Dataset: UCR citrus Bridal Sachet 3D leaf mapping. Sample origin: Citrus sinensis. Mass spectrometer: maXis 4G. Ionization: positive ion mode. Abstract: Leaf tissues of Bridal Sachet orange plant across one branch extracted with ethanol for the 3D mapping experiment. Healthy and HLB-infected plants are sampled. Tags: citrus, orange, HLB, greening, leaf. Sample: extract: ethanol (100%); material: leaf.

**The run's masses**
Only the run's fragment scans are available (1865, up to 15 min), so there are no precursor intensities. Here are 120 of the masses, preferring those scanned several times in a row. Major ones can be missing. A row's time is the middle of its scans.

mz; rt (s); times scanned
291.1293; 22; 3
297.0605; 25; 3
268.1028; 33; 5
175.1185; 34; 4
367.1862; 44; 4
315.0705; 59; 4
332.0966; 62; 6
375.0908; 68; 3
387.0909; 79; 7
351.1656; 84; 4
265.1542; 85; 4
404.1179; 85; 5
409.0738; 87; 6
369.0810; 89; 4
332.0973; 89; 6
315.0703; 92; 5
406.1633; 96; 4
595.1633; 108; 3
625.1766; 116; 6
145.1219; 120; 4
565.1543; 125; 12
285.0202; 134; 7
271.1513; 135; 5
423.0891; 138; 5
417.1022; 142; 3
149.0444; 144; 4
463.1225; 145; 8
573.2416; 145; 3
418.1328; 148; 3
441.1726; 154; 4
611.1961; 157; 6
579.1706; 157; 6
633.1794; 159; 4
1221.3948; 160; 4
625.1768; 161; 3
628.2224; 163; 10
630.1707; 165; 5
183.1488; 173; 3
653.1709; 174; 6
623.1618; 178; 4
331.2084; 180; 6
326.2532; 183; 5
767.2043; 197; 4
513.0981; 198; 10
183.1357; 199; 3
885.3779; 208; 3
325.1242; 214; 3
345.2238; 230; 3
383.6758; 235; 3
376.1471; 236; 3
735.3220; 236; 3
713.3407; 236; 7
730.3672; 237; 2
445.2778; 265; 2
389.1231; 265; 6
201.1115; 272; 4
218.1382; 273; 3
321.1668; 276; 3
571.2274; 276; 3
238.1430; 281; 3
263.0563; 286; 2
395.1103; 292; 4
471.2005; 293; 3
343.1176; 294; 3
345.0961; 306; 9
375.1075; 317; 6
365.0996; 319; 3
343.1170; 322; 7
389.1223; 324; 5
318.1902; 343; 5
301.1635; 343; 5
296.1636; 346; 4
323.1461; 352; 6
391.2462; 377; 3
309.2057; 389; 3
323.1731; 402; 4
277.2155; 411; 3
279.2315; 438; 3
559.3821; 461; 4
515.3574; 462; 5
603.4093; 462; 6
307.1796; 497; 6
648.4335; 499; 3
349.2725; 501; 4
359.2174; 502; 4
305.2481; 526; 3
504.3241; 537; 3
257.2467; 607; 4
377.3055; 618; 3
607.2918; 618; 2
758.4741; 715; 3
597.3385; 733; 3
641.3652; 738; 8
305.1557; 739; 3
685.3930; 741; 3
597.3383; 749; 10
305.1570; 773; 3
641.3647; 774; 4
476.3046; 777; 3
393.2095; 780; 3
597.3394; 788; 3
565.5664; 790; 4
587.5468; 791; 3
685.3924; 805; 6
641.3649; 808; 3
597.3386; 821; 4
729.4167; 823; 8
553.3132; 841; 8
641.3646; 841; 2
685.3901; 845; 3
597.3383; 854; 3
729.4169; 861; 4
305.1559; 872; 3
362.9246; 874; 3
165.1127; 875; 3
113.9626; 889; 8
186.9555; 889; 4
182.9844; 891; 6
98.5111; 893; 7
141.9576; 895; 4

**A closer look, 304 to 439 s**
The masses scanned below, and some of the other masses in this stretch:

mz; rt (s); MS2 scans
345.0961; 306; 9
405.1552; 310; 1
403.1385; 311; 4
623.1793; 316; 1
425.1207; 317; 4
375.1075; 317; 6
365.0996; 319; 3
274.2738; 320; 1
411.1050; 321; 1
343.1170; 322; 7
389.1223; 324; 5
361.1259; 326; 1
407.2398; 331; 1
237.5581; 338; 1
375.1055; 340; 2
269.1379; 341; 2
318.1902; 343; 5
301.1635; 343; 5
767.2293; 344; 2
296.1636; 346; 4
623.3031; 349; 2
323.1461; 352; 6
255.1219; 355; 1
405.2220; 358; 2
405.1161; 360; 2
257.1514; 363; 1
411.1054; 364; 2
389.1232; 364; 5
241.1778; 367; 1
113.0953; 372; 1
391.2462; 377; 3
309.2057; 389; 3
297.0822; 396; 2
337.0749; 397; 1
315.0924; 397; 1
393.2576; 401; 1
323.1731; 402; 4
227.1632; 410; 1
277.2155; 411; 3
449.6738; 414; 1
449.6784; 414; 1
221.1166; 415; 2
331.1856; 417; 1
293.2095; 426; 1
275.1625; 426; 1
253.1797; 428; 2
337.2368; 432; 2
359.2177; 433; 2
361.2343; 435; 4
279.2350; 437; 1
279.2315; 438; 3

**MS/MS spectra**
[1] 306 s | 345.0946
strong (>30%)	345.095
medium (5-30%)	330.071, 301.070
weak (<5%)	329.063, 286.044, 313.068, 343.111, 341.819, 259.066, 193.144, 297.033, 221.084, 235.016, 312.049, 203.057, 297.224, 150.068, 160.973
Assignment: Likely formula C18H16O7 ([M+H]+, ion C18H17O7+). Likely class: Flavonoids. This scan alone may not settle the call.
Fragment ions:
- 160.973 = C4HO7+
- 301.070 = C16H13O6+
- 313.068 = C17H13O6+
- 329.063 = C17H13O7+
- 345.095 = precursor
Possible structures for C18H16O7 [M+H]+ (probability):
- Cirsilineol, COc1cc(-c2cc(=O)c3c(O)c(OC)c(OC)cc3o2)ccc1O: 8%
- COc1cc(-c2cc(=O)c3c(O)c(OC)ccc3o2)cc(OC)c1O: 4%
- not listed: 88%

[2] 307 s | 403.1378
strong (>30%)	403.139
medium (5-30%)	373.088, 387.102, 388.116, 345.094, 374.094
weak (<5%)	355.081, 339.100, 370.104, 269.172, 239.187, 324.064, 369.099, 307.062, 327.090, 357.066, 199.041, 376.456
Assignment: Likely formula C21H22O8 ([M+H]+, ion C21H23O8+).

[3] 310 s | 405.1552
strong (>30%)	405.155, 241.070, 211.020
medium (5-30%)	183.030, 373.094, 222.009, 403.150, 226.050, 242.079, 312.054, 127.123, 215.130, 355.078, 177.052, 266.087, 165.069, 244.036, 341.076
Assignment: Ion formula C21H25O8+; adduct and structure open. This scan alone may not settle the call.

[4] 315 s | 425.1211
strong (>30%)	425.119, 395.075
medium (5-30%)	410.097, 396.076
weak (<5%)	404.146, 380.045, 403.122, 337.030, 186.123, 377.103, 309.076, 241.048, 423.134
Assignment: Likely formula C21H22O8 ([M+Na]+, ion C21H22NaO8+). Likely class: Flavonoids. This scan alone may not settle the call.
Fragment ions:
- 309.076 = C18H13O5+
- 337.030 = C16H10NaO7+
- 395.075 = C19H16NaO8+
- 425.119 = precursor

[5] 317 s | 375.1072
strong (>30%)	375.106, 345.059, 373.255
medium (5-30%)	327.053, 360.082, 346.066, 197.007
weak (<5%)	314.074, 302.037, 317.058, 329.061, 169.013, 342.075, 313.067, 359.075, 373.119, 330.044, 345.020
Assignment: Likely formula C19H18O8 ([M+H]+, ion C19H19O8+). Likely class: Flavonoids.
Fragment ions:
- 169.013 = C7H5O5+
- 197.007 = C8H5O6+
- 313.067 = C17H13O6+
- 329.061 = C17H13O7+
- 345.059 = C17H13O8+
- 359.075 = C18H15O8+
- 375.106 = precursor
Possible structures for C19H18O8 [M+H]+ (probability):
- COc1ccc(O)cc1-c1cc(=O)c2c(O)c(OC)c(OC)c(OC)c2o1: 11%
- Gardenin D, COc1ccc(-c2cc(=O)c3c(O)c(OC)c(OC)c(OC)c3o2)cc1O: 9%
- 8-Methoxycirsilineol, COc1cc(-c2cc(=O)c3c(O)c(OC)c(OC)c(OC)c3o2)ccc1O: 6%
- not listed: 74%

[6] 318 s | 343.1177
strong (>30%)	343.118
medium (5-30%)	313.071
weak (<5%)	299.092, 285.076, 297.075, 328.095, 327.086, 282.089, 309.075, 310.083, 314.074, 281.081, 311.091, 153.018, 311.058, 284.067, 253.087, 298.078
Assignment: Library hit: Scutellarein tetramethyl ether; C19H18O6; [M+H]+; COc1ccc(-c2cc(=O)c3c(OC)c(OC)c(OC)cc3o2)cc1. Compound class: Flavonoids.
Fragment ions:
- 153.018 = C7H5O4+
- 253.087 = C16H13O3+
- 281.081 = C17H13O4+
- 285.076 = C16H13O5+
- 297.075 = C17H13O5+
- 299.092 = C17H15O5+
- 309.075 = C18H13O5+
- 311.091 = C18H15O5+
- 313.071 = C17H13O6+
- 327.086 = C18H15O6+
- 343.118 = precursor

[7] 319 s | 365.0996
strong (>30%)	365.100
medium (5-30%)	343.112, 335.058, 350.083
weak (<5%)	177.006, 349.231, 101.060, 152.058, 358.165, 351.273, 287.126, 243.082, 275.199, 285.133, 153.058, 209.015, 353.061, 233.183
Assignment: Comes out with scan 6, and the two masses fit one molecule, C19H18O6, as [M+H]+ there and [M+Na]+ here. So this ion is probably C19H18NaO6+.

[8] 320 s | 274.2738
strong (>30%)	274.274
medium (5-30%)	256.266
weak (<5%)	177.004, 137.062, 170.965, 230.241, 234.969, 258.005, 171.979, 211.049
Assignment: Tentative composition C16H36NO2+.

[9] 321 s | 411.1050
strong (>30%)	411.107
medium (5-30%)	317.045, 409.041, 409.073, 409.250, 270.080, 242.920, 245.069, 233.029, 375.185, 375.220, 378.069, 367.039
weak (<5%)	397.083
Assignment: Tentative composition C20H20NaO8+. This scan alone may not settle the call.

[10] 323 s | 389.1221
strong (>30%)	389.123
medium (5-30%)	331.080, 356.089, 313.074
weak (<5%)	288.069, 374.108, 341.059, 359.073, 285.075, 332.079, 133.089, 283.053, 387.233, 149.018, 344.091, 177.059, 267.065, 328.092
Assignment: Likely Artemetin, COc1ccc(-c2oc3cc(OC)c(OC)c(O)c3c(=O)c2OC)cc1OC or a close isomer (C20H20O8, [M+H]+).

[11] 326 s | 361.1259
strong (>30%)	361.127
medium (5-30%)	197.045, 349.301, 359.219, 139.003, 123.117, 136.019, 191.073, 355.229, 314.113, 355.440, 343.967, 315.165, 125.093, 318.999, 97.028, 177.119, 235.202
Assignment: Ion formula C19H21O7+; adduct and structure open. This scan alone may not settle the call.

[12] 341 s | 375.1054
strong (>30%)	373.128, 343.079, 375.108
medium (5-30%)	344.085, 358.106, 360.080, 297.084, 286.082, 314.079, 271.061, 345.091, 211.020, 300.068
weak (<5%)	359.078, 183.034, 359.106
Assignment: Likely formula C19H18O8 ([M+H]+, ion C19H19O8+). Likely class: Flavonoids.
Fragment ions:
- 271.061 = C15H11O5+
- 343.079 = C18H15O7+
- 359.078 = C18H15O8+
- 375.108 = precursor

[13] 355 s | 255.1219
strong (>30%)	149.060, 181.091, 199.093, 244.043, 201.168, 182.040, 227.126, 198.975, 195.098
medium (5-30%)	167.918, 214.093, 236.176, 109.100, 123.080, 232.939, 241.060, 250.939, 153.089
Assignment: Tentative composition C13H19O5+. This scan alone may not settle the call. Much of the strong signal is not assigned to this ion.

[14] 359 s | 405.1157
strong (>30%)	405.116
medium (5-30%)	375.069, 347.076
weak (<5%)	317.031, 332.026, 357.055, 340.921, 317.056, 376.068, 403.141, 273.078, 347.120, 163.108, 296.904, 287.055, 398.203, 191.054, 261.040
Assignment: Likely formula C20H20O9 ([M+H]+, ion C20H21O9+). This scan alone may not settle the call.
Fragment ions:
- 191.054 = C7H11O6+
- 261.040 = C13H9O6+
- 287.055 = C15H11O6+
- 317.031 = C15H9O8+
- 347.076 = C17H15O8+
- 375.069 = C18H15O9+
- 405.116 = precursor

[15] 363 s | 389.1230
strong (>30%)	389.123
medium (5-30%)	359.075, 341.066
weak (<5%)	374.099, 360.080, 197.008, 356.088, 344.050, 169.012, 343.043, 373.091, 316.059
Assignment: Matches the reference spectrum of 5-Demethylnobiletin. Formula C20H20O8, ion [M+H]+, structure COc1ccc(-c2cc(=O)c3c(O)c(OC)c(OC)c(OC)c3o2)cc1OC. Stereochemistry is not determined. Compound class: Flavonoids.
Fragment ions:
- 169.012 = C7H5O5+
- 197.008 = C8H5O6+
- 341.066 = C18H13O7+
- 359.075 = C18H15O8+
- 373.091 = C19H17O8+
- 389.123 = precursor

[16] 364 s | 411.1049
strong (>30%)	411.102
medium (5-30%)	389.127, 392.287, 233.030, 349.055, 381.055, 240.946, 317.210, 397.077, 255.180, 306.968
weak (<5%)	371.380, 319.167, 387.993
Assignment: Comes out with scan 15, and together they fit one molecule, C20H20O8, as [M+H]+ there and [M+Na]+ here. The ion is then C20H20NaO8+.

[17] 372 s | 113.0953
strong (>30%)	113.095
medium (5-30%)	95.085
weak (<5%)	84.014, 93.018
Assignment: Likely formula C7H12O ([M+H]+, ion C7H13O+).
Fragment ions:
- 95.085 = C7H11+
- 113.095 = precursor

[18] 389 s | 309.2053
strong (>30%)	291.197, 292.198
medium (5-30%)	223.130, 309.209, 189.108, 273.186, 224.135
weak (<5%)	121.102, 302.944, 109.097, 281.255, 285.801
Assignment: Likely formula C18H28O4 ([M+H]+, ion C18H29O4+).
Fragment ions:
- 121.102 = C9H13+
- 273.186 = C18H25O2+
- 291.197 = C18H27O3+

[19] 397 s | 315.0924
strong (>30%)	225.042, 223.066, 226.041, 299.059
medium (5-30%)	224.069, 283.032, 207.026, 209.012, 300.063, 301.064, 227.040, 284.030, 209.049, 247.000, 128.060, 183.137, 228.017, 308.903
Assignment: Reads as siloxane background ion.

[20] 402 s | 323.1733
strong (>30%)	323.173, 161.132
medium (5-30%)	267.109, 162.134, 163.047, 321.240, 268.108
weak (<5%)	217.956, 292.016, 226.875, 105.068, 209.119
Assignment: Likely formula C20H22N2O2 ([M+H]+, ion C20H23N2O2+). This scan alone may not settle the call.
Fragment ions:
- 161.132 = C12H17+
- 267.109 = C16H15N2O2+
- 323.173 = precursor

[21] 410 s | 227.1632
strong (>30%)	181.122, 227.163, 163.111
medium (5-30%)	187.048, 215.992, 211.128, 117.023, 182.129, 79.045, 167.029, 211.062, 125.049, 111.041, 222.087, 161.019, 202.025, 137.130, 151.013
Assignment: Ion formula C13H23O3+; adduct and structure open. This scan alone may not settle the call.

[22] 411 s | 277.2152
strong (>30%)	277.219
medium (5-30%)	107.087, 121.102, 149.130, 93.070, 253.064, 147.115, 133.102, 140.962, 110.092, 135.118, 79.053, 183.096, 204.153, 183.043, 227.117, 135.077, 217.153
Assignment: Fragments with one fitting formula: 121.102 C9H13+, 107.087 C8H11+, 93.070 C7H9+. No confident formula. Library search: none.

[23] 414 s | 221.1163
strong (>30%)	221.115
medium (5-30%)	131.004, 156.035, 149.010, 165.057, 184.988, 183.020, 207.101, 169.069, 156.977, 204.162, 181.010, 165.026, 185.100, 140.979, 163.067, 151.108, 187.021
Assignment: Tentative composition C13H17O3+. This scan alone may not settle the call.

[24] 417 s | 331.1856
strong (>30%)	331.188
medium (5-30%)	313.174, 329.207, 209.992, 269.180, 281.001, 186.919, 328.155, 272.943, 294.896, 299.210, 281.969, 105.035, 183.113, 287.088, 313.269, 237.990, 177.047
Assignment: Tentative composition C18H28NaO4+. This ion alone may not settle the call.

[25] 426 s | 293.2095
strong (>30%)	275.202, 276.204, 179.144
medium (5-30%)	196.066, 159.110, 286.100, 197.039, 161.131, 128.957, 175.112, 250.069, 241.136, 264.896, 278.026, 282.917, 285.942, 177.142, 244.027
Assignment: Ion formula C18H29O3+; adduct and structure open. This scan alone may not settle the call. Much of the strong signal is not assigned to this ion.

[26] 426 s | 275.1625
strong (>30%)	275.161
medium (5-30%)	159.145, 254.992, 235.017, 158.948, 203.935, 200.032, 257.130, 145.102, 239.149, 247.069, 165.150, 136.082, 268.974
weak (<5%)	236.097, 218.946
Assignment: Ion formula C15H24NaO3+; adduct and structure open. This ion alone may not settle the call.

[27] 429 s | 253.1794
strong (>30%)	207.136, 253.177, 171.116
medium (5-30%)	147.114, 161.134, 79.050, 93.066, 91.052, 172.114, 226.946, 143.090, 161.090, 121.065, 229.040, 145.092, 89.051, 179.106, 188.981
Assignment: Likely formula C15H24O3 ([M+H]+, ion C15H25O3+).
Fragment ions:
- 91.052 = C7H7+
- 121.065 = C8H9O+
- 171.116 = C13H15+
- 179.106 = C11H15O2+
- 207.136 = C13H19O2+
- 253.177 = precursor
Possible structures for C15H24O3 [M+H]+ (probability):
- CCCCCC1=CC(=CC(=O)OCC)CCCO1: 10%
- CCCCCC1=CC(=CC(=O)OCC)CC(C)O1: 3%
- CCOC(=O)CC1C(C(C)=O)CC2CCCCC21: 3%
- not listed: 84%

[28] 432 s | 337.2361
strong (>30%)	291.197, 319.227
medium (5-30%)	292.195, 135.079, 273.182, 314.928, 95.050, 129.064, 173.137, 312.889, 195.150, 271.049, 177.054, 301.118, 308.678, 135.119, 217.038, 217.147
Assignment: Likely formula C20H32O4 ([M+H]+, ion C20H33O4+).

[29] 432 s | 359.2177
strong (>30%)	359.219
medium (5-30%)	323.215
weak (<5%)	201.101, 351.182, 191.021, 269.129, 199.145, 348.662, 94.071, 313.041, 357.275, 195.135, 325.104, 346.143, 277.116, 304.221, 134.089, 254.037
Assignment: Appears at about the same time as scan 28, and the two masses fit one molecule, C20H32O4, as [M+H]+ there and [M+Na]+ here. Without that clue: Tentative composition C22H31O4+. This scan alone may not settle the call.

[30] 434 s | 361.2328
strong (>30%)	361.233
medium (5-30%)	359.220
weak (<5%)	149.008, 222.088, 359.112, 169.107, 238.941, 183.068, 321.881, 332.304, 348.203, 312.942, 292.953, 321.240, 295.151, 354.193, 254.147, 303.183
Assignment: Tentative composition C20H34NaO4+. This scan alone may not settle the call.

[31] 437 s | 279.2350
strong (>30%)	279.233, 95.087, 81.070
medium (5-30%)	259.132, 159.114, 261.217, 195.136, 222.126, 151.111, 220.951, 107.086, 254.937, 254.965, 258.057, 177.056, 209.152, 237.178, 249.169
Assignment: Fragments with one fitting formula: 107.086 C8H11+. No confident formula. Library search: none.

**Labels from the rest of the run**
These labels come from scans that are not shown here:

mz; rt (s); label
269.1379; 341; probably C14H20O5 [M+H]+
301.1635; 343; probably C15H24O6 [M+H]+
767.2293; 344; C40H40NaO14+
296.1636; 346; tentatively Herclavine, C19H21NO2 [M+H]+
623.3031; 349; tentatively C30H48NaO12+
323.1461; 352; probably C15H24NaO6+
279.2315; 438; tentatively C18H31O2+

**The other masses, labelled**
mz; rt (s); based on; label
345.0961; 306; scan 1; probably C18H16O7 [M+H]+
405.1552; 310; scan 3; probably C21H25O8+
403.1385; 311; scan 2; probably C21H22O8 [M+H]+
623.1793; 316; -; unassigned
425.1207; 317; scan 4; probably C21H22O8 [M+Na]+
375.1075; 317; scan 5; probably C19H18O8 [M+H]+
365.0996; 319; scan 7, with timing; probably [M+Na]+ of the molecule that gives 343.1170 (putatively Scutellarein tetramethyl ether)
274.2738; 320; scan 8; tentatively C16H36NO2+
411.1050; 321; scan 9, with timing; probably [M+Na]+ of the molecule that gives 389.1223 (likely Artemetin or an isomer)
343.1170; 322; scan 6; putatively Scutellarein tetramethyl ether, C19H18O6 [M+H]+
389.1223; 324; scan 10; likely Artemetin or an isomer, C20H20O8 [M+H]+
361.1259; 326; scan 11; probably C19H21O7+
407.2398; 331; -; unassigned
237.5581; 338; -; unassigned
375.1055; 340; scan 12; probably C19H18O8 [M+H]+
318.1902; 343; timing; probably [M+NH4]+ of the molecule that gives 301.1635 (C15H24O6)
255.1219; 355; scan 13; tentatively C13H19O5+ (the spectrum may be mixed)
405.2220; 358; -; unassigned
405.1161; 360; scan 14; probably C20H20O9 [M+H]+
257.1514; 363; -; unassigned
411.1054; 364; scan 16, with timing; probably [M+Na]+ of the molecule that gives 389.1232 (putatively 5-Demethylnobiletin)
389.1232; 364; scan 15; putatively 5-Demethylnobiletin, C20H20O8 [M+H]+
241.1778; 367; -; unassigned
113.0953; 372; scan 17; probably C7H12O [M+H]+
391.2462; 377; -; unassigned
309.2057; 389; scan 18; probably C18H28O4 [M+H]+
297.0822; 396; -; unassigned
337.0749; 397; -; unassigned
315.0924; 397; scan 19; probably a siloxane background ion
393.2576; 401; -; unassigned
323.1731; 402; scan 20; probably C20H22N2O2 [M+H]+
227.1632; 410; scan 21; probably C13H23O3+
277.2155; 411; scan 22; unassigned
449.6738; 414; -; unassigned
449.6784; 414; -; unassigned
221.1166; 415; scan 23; tentatively C13H17O3+
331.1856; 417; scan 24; tentatively C18H28NaO4+
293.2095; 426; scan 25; probably C18H29O3+ (the spectrum may be mixed)
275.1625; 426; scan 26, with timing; probably [M+Na]+ of the molecule that gives 253.1797 (C15H24O3)
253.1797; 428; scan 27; probably C15H24O3 [M+H]+
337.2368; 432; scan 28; probably C20H32O4 [M+H]+
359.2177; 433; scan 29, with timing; tentatively C22H31O4+, though it may just be [M+Na]+ of the molecule that gives 337.2368 (C20H32O4)
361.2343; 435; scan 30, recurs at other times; tentatively C20H34NaO4+ (perhaps background, or a peak's tail)
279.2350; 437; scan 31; unassigned

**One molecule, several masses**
- At 322 s, 2 masses probably come from one molecule, putatively Scutellarein tetramethyl ether (C19H18O6): 343.1170 [M+H]+ and 365.0996 [M+Na]+.
- At 324 s, 2 masses probably come from one molecule, likely Artemetin or an isomer (C20H20O8): 389.1223 [M+H]+ and 411.1050 [M+Na]+.
- At 343 s, 2 masses probably come from one molecule, C15H24O6: 301.1635 [M+H]+ and 318.1902 [M+NH4]+.
- At 364 s, 2 masses probably come from one molecule, putatively 5-Demethylnobiletin (C20H20O8): 389.1232 [M+H]+ and 411.1054 [M+Na]+.
- At 428 s, 2 masses probably come from one molecule, C15H24O3: 253.1797 [M+H]+ and 275.1625 [M+Na]+.